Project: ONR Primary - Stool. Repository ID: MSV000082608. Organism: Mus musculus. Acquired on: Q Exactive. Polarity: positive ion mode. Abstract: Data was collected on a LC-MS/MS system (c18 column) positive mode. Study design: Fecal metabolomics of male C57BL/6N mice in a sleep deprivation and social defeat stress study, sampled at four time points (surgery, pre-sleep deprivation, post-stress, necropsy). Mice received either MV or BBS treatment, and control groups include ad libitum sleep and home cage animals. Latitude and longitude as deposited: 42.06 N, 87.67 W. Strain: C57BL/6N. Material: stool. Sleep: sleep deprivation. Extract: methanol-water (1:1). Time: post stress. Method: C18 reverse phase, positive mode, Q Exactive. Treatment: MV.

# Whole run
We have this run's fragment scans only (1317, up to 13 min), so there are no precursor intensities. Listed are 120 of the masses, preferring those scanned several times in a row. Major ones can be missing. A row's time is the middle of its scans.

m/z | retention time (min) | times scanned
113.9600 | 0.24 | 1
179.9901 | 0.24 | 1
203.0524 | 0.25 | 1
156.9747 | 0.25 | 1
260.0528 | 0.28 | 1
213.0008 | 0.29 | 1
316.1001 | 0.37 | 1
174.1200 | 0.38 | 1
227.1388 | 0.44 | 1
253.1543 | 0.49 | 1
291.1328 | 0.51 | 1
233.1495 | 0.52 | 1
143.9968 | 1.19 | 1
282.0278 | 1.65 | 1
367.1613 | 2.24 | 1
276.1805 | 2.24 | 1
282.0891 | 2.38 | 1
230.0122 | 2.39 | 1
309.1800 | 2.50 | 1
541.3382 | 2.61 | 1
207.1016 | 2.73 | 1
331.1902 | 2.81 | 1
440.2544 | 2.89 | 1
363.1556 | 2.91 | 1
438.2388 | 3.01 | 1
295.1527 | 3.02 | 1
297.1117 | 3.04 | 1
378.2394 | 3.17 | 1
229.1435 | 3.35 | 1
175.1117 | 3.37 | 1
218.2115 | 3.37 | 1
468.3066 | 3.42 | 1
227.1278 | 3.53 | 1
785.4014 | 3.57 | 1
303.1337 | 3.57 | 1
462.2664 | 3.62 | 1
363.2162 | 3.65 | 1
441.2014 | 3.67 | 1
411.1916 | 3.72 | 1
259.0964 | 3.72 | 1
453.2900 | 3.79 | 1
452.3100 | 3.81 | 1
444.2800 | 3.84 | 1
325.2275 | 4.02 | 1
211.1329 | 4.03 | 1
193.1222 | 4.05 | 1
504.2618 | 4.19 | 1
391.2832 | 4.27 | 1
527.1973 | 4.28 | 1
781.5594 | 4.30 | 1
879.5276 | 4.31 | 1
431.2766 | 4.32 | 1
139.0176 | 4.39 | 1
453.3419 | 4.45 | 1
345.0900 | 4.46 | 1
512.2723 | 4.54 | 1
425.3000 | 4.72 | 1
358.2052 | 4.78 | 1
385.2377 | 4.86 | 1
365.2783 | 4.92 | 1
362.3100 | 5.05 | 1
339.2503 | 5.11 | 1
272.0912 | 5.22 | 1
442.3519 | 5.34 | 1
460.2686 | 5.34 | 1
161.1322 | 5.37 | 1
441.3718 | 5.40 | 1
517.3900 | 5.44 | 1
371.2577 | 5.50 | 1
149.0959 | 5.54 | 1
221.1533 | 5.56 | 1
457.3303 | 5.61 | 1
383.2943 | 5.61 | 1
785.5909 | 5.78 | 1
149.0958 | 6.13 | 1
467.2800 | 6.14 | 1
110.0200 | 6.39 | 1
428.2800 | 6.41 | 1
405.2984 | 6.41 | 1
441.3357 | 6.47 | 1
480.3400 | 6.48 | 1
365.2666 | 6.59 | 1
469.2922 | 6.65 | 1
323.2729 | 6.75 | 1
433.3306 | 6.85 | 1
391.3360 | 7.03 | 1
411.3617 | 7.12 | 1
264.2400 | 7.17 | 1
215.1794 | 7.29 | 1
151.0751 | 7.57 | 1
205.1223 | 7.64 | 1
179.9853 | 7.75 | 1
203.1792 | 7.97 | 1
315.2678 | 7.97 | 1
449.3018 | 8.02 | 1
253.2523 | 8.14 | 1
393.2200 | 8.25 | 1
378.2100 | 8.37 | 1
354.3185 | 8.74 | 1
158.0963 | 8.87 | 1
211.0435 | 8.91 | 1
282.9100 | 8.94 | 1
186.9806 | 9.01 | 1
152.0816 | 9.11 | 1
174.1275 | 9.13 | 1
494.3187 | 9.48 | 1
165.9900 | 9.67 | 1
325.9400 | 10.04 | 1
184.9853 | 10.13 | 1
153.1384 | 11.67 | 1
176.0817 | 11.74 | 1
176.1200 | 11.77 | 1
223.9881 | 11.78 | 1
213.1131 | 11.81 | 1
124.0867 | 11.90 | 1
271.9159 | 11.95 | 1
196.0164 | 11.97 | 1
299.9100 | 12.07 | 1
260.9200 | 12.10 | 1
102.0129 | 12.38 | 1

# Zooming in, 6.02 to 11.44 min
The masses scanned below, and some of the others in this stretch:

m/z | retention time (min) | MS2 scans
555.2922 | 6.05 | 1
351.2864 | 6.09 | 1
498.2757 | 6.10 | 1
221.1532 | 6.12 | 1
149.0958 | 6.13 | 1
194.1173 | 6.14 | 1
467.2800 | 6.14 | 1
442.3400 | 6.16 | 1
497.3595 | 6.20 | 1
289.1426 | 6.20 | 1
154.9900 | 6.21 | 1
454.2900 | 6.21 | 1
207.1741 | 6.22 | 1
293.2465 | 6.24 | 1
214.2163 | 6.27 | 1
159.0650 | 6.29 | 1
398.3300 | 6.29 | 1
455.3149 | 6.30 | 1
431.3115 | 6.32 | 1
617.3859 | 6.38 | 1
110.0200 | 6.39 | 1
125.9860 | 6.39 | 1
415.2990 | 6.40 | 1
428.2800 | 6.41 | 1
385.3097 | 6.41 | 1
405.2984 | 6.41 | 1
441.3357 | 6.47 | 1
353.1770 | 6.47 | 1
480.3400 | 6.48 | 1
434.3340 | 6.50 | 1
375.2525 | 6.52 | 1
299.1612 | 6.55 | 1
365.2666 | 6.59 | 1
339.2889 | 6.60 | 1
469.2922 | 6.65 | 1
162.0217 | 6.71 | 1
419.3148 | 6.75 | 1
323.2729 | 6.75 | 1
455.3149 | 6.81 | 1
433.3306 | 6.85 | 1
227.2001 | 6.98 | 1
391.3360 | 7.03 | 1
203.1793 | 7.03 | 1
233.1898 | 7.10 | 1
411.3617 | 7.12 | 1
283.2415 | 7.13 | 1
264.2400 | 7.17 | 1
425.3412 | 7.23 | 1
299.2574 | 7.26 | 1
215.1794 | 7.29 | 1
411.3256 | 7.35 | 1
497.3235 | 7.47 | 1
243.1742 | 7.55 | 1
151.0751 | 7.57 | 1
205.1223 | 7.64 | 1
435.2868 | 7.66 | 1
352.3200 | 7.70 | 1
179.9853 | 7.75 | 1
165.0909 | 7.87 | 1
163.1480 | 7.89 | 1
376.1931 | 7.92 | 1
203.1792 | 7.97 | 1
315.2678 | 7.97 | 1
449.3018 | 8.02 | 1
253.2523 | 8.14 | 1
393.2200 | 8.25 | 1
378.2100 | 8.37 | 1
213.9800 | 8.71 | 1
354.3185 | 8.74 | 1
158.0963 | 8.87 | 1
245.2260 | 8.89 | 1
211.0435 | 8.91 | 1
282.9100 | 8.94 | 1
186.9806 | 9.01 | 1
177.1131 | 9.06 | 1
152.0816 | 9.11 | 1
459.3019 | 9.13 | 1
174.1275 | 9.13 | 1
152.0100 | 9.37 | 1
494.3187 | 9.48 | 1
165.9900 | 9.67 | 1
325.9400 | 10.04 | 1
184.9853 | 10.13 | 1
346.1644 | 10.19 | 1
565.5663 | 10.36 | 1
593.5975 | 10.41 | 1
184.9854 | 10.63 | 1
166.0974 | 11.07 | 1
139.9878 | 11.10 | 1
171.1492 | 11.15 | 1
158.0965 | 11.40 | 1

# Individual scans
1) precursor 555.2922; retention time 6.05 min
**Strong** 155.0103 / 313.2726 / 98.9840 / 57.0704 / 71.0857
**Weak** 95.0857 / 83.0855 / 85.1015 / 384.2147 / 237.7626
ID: Tentatively the lipid LPI 16:0 (C25H49O12P, [M+H-H2O]+). Estimated probability 0.63.
Assigned peaks: 57.0704 C4H9+; 71.0857 C5H11+; 83.0855 C6H11+; 85.1015 C6H13+; 95.0857 C7H11+; 98.9840 H4O4P+; 155.0103 C3H8O5P+; 313.2726 C19H37O3+

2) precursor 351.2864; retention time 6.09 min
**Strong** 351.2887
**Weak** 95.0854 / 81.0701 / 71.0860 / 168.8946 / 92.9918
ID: Ion formula probably C20H40NaO3+. Estimated probability 0.54.
Assigned peaks: 71.0860 C5H11+; 81.0701 C6H9+; 95.0854 C7H11+; 351.2887 precursor
Structure candidates for C20H40O3 [M+Na]+, most likely first: Glycol stearate, CCCCCCCCCCCCCCCCCC(=O)OCCO: 39%; other: 61%

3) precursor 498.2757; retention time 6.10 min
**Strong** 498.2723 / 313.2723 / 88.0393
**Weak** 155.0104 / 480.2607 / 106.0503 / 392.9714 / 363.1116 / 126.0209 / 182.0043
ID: Small ions: 106.0503 C3H8NO3+, 88.0393 C3H6NO2+. No confident formula. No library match.

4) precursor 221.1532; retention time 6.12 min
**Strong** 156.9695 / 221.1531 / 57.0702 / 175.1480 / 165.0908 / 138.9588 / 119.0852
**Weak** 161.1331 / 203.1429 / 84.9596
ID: The ion is C14H21O2+.

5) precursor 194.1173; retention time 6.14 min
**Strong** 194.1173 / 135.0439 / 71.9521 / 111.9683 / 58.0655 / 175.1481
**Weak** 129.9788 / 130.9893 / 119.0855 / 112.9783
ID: Likely formula C11H16NO2 ([M]+, ion C11H16NO2+). Estimated probability 0.78.
Assigned peaks: 58.0655 C3H8N+; 119.0855 C9H11+ (C2H5NO2 lost); 135.0439 C8H7O2+ (C3H9N lost); 194.1173 precursor
Structure candidates for C11H16NO2 [M]+, most likely first: (4-carboxyphenyl)methyl-trimethylazanium, C[N+](C)(C)Cc1ccc(C(=O)O)cc1: 48%; (3-carboxyphenyl)methyl-trimethylazanium, C[N+](C)(C)Cc1cccc(C(=O)O)c1: 3%; other: 49%

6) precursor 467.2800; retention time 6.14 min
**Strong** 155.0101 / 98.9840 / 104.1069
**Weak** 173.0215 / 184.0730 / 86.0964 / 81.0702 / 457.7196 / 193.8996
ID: Small ions: 104.1069 C5H14NO+, 86.0964 C5H12N+, 81.0702 C6H9+. Possible markers: 104.1069 (choline). No confident formula. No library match.

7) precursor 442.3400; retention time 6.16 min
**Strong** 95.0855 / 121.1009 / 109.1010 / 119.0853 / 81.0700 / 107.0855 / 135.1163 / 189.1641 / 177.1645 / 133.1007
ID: Ion formula probably C29H45O3+. What was isolated is the M+1 isotope of that ion. Estimated probability 0.79.

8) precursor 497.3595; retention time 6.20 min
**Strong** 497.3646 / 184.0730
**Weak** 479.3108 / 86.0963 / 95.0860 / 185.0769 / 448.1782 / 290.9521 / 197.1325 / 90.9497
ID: Small ions: 95.0860 C7H11+, 86.0963 C5H12N+. No confident formula. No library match.

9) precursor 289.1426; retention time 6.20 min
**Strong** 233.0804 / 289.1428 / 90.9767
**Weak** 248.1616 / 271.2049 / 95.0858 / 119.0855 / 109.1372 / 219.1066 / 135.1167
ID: Ion formula probably C17H21O4+. A better scan would help confirm this. Estimated probability 0.82.
Assigned peaks: 95.0858 C7H11+; 119.0855 C9H11+; 135.1167 C10H15+; 233.0804 C13H13O4+ (C4H8 lost); 289.1428 precursor

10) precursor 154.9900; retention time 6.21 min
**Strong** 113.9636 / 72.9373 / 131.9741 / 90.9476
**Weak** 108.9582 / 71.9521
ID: Likely inorganic or metal-containing ion. Estimated probability 0.80.

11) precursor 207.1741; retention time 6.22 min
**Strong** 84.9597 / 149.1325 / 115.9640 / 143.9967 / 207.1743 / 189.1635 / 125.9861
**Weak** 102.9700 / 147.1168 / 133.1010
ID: The ion is C14H23O+. Some main peaks are unassigned, so the spectrum may be mixed.

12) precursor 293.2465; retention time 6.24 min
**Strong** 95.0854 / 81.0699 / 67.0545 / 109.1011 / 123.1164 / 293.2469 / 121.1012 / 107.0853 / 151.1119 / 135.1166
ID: Tentatively the lipid FA 18:3 methyl ester (C19H32O2, [M+H]+). Estimated probability 0.84.
Assigned peaks: 67.0545 C5H7+; 81.0699 C6H9+; 95.0854 C7H11+; 107.0853 C8H11+; 109.1011 C8H13+; 121.1012 C9H13+; 123.1164 C9H15+; 135.1166 C10H15+; 151.1119 C10H15O+; 293.2469 precursor

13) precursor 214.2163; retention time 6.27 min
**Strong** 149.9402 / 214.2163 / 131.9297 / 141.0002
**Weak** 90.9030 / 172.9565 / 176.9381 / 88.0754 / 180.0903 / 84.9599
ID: Likely inorganic or metal-containing ion. Estimated probability 0.80.

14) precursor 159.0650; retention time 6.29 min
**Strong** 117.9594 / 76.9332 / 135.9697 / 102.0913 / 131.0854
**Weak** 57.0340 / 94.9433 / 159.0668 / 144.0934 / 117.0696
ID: Likely inorganic or metal-containing ion. A better scan would help confirm this. Estimated probability 0.78.

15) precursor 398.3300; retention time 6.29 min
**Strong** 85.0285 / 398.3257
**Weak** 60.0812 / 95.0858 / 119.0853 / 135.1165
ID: Small ions: 85.0285 C4H5O2+, 60.0812 C3H10N+. Possible markers: 85.0285 (the acylcarnitine marker). No confident formula. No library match.

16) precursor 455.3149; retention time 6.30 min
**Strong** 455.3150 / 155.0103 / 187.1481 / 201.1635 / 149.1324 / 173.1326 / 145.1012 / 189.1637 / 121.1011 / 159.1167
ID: The ion is C29H43O4+. Estimated probability 1.00.
Assigned peaks: 121.1011 C9H13+; 145.1012 C11H13+; 149.1324 C11H17+; 159.1167 C12H15+; 173.1326 C13H17+; 187.1481 C14H19+; 189.1637 C14H21+; 201.1635 C15H21+; 455.3150 precursor

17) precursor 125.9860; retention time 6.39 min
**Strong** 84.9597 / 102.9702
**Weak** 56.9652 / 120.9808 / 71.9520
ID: Probably not a sample metabolite as such: calcium adduct ion, CaC3H4NO2+. Estimated probability 0.65.

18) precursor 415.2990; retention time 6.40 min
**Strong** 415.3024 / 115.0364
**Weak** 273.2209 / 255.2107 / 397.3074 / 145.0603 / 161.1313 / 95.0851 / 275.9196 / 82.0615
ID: Small ions: 145.0603 C5H9N2O3+, 95.0851 C7H11+. No confident formula. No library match.

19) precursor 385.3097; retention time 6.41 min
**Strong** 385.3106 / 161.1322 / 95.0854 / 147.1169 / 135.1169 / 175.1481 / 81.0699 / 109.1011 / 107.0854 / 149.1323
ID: The ion is C26H41O2+. Estimated probability 1.00.
Assigned peaks: 81.0699 C6H9+; 95.0854 C7H11+; 107.0854 C8H11+; 109.1011 C8H13+; 135.1169 C10H15+; 147.1169 C11H15+; 149.1323 C11H17+; 161.1322 C12H17+; 175.1481 C13H19+; 385.3106 precursor

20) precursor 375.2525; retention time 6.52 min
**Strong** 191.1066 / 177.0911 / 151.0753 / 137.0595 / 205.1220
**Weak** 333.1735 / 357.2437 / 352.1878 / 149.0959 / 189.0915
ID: The ion is C23H35O4+. Estimated probability 0.99.
Assigned peaks: 137.0595 C8H9O2+; 149.0959 C10H13O+; 151.0753 C9H11O2+; 177.0911 C11H13O2+; 189.0915 C12H13O2+; 191.1066 C12H15O2+; 205.1220 C13H17O2+; 357.2437 C23H33O3+ (H2O lost)

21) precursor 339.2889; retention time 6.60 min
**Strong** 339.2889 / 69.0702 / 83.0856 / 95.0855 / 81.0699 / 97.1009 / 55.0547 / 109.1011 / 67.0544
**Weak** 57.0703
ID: The ion is C21H39O3+. Estimated probability 1.00.
Assigned peaks: 55.0547 C4H7+; 57.0703 C4H9+; 67.0544 C5H7+; 69.0702 C5H9+; 81.0699 C6H9+; 83.0856 C6H11+; 95.0855 C7H11+; 97.1009 C7H13+; 109.1011 C8H13+; 339.2889 precursor

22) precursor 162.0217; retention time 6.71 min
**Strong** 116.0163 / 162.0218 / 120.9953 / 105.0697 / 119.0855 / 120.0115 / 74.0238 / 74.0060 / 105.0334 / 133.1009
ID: The ion is C5H8NO3S+. Estimated probability 0.99.
Assigned peaks: 74.0060 C2H4NS+ (C3H4O3 lost); 74.0238 C2H4NO2+ (C3H4OS lost); 116.0163 C4H6NOS+ (CH2O2 lost); 120.0115 C3H6NO2S+ (C2H2O lost); 120.9953 C3H5O3S+ (C2H3N lost); 162.0218 precursor

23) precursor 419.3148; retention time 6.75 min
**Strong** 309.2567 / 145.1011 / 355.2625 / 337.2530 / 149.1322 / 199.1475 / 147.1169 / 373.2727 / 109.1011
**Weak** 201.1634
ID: The ion is C26H43O4+. Estimated probability 1.00. Likely class: Steroids and steroid derivatives.
Assigned peaks: 109.1011 C8H13+; 145.1011 C11H13+; 147.1169 C11H15+; 149.1322 C11H17+; 199.1475 C15H19+; 201.1634 C15H21+; 309.2567 C23H33+; 337.2530 C24H33O+; 355.2625 C24H35O2+; 373.2727 C24H37O3+ (C2H6O lost)

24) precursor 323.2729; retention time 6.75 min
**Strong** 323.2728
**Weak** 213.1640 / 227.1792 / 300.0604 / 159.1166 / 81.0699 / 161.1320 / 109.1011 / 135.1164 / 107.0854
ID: The ion is C24H35+. Estimated probability 0.94.
Assigned peaks: 81.0699 C6H9+; 107.0854 C8H11+; 109.1011 C8H13+; 135.1164 C10H15+; 159.1166 C12H15+; 161.1320 C12H17+; 213.1640 C16H21+; 227.1792 C17H23+ (C7H12 lost); 323.2728 precursor

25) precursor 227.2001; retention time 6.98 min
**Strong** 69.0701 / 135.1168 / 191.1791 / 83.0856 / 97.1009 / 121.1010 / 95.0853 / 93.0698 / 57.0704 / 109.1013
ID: The ion is C14H27O2+. Estimated probability 1.00.
Assigned peaks: 57.0704 C4H9+; 69.0701 C5H9+; 83.0856 C6H11+; 93.0698 C7H9+; 95.0853 C7H11+; 97.1009 C7H13+; 109.1013 C8H13+; 121.1010 C9H13+; 191.1791 C14H23+ (2 H2O lost)

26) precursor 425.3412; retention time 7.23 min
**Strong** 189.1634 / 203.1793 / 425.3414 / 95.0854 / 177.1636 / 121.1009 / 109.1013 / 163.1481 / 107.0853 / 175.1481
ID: Level 3: related to the [M+H-H2O]+ ion of 3-Hydroxy-11-ursen-28,13-olide, CC1CCC23CCC4(C)C5(C)CCC6C(C)(C)C(O)CCC6(C)C5C=CC4(OC2=O)C3C1C, with -C (-12.0000 Da). (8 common, 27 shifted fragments) Ion formula C29H45O2+. The link is tentative.
Assigned peaks: 95.0854 C7H11+; 107.0853 C8H11+; 109.1013 C8H13+; 121.1009 C9H13+; 163.1481 C12H19+; 175.1481 C13H19+; 177.1636 C13H21+; 189.1634 C14H21+; 203.1793 C15H23+; 425.3414 precursor

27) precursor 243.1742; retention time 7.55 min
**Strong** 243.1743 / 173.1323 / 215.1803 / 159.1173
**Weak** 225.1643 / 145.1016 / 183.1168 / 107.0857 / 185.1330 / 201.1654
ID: The ion is C17H23O+. Estimated probability 0.97. Likely class: Prenol lipids.
Assigned peaks: 107.0857 C8H11+; 145.1016 C11H13+ (C6H10O lost); 159.1173 C12H15+ (C5H8O lost); 173.1323 C13H17+ (C4H6O lost); 183.1168 C14H15+ (C3H8O lost); 185.1330 C14H17+ (C3H6O lost); 225.1643 C17H21+ (H2O lost); 243.1743 precursor
Structure candidates, most likely first: C=C(C)C1CC=C(C)C(=O)C1(C)CCC=C(C)C=O as [M+H-H2O]+: 14%; 9-(cyclohexen-1-yl)-3,7-dimethylnona-2,4,6,8-tetraenal, CC(C=CC=C(C)C=CC1=CCCCC1)=CC=O as [M+H]+: 12%; CC(=O)C12CCCC1(C(C)=O)C1CCC2C1=C(C)C as [M+H-H2O]+: 9%; CC=CC=C(C)C=CC1=C(C)C(=O)C(O)CC1(C)C as [M+H-H2O]+: 6%; C=CC1(C)CCC2C(C)C(=CC=O)OC2C1C(=C)C as [M+H-H2O]+: 5%; other: 54%

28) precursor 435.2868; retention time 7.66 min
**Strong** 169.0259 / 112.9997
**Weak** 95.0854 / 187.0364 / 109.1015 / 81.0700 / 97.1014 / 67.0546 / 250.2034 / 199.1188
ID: Likely formula C22H43O6P ([M+H]+, ion C22H44O6P+). Estimated probability 0.96.
Assigned peaks: 67.0546 C5H7+; 81.0700 C6H9+; 95.0854 C7H11+; 97.1014 C7H13+; 109.1015 C8H13+; 112.9997 CH6O4P+; 169.0259 C4H10O5P+; 187.0364 C4H12O6P+
Structure candidates for C22H43O6P [M+H]+, most likely first: CCCCCCCCC=CCCCCCCC=COCC(O)COP(=O)(O)OC (in silico): 15%; other: 85%

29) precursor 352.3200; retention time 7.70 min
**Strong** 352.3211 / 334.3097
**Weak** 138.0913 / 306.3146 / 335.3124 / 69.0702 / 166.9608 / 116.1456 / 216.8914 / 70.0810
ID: The ion is C22H42NO2+. Estimated probability 0.94.
Assigned peaks: 69.0702 C5H9+; 138.0913 C8H12NO+; 306.3146 C21H40N+ (CH2O2 lost); 334.3097 C22H40NO+ (H2O lost); 352.3211 precursor

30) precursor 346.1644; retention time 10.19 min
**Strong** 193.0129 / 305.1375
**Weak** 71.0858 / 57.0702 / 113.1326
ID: Precursor ion composition C19H24NO5+; no structure assigned.
Assigned peaks: 57.0702 C4H9+; 71.0858 C5H11+; 193.0129 C9H5O5+; 305.1375 C17H21O5+ (C2H3N lost)

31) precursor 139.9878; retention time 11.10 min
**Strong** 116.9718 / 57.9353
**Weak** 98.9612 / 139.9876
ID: Likely inorganic or metal-containing ion. Estimated probability 0.80.

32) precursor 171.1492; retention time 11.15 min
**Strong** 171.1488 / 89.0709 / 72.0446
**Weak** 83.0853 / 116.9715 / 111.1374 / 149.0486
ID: Likely formula C9H18N2O ([M+H]+, ion C9H19N2O+). Estimated probability 0.89.
Assigned peaks: 72.0446 C3H6NO+ (C6H13N lost); 83.0853 C6H11+ (C3H8N2O lost); 89.0709 C3H9N2O+ (C6H10 lost); 171.1488 precursor
Structure candidates for C9H18N2O [M+H]+, most likely first: 3-Cyclohexyl-1,1-dimethylurea, CN(C)C(=O)NC1CCCCC1: 23%; other: 77%

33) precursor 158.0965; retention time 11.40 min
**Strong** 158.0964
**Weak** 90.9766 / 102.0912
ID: Likely inorganic or metal-containing ion. A better scan would help confirm this. Estimated probability 0.75.

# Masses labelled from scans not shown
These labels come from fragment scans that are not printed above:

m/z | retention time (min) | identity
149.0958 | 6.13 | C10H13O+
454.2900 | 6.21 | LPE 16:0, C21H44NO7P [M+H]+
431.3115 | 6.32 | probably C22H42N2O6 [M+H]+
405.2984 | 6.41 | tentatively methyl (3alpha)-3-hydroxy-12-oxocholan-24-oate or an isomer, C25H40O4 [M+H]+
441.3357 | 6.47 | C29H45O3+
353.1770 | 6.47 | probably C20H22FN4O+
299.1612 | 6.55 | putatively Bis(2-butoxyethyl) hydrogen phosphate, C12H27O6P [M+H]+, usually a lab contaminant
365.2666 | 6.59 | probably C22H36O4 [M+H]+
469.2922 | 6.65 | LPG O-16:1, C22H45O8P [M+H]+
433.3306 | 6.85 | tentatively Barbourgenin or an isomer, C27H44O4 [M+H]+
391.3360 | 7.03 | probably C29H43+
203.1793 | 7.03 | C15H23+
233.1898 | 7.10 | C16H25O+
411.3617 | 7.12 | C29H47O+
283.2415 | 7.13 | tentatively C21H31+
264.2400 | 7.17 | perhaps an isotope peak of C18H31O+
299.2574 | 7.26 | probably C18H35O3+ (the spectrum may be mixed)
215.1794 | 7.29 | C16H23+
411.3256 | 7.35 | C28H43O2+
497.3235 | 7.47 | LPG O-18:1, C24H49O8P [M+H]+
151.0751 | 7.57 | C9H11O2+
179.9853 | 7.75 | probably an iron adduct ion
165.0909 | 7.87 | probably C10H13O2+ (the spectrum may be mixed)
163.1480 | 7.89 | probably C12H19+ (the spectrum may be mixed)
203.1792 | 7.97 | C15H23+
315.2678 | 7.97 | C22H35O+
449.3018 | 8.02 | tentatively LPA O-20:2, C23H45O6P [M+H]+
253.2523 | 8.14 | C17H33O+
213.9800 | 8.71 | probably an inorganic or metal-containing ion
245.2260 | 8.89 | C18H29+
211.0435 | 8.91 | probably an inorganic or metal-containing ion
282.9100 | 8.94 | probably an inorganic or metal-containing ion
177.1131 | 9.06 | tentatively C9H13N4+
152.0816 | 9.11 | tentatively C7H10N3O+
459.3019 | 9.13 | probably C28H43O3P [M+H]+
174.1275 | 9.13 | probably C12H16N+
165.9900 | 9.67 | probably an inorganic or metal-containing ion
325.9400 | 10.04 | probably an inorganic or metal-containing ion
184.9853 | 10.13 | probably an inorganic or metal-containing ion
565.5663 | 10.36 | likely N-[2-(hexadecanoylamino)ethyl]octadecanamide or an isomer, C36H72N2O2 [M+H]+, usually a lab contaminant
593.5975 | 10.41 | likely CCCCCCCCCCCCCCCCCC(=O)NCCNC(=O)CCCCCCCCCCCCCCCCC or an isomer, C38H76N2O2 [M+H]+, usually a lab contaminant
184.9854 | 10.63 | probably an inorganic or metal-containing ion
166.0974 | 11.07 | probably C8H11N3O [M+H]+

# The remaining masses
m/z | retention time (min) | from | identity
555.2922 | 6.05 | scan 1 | tentatively LPI 16:0, C25H49O12P [M+H-H2O]+
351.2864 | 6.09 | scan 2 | tentatively C20H40NaO3+
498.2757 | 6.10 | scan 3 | no label
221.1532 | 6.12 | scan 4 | probably C14H21O2+
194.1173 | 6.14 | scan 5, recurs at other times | probably C11H16NO2 [M]+ (perhaps background, or a peak's tail)
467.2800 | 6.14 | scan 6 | no label
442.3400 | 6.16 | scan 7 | perhaps an isotope peak of C29H45O3+
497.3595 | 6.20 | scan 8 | no label
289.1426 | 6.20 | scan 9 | tentatively C17H21O4+
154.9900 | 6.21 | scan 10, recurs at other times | probably an inorganic or metal-containing ion (perhaps background, or a peak's tail)
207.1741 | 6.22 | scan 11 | probably C14H23O+ (the spectrum may be mixed)
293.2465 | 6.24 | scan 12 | tentatively FA 18:3 methyl ester, C19H32O2 [M+H]+
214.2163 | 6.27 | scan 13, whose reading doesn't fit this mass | no label
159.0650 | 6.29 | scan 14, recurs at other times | probably an inorganic or metal-containing ion (perhaps background, or a peak's tail)
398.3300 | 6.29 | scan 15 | no label
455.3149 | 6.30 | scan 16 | C29H43O4+
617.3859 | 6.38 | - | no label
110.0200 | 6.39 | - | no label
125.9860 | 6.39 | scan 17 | probably a calcium adduct ion
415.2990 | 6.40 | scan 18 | no label
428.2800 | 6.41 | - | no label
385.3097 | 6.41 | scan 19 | C26H41O2+
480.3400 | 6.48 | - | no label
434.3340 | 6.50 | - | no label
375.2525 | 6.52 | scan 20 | C23H35O4+
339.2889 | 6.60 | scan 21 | C21H39O3+
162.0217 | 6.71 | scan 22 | C5H8NO3S+
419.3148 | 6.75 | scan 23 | C26H43O4+
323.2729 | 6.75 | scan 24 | C24H35+
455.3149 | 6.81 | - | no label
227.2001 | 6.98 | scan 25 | C14H27O2+
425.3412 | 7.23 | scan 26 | C29H45O2+
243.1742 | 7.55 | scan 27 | C17H23O+
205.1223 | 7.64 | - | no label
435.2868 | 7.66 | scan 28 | probably C22H43O6P [M+H]+
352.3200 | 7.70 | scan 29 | C22H42NO2+
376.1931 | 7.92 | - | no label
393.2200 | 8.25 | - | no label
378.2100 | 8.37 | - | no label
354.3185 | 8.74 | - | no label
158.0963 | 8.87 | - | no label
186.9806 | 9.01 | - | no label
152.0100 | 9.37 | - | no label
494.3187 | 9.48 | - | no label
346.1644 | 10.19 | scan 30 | C19H24NO5+
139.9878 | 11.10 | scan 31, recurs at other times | probably an inorganic or metal-containing ion (perhaps background, or a peak's tail)
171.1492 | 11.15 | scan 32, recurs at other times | probably C9H18N2O [M+H]+ (perhaps background, or a peak's tail)
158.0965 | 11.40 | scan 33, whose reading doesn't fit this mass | no label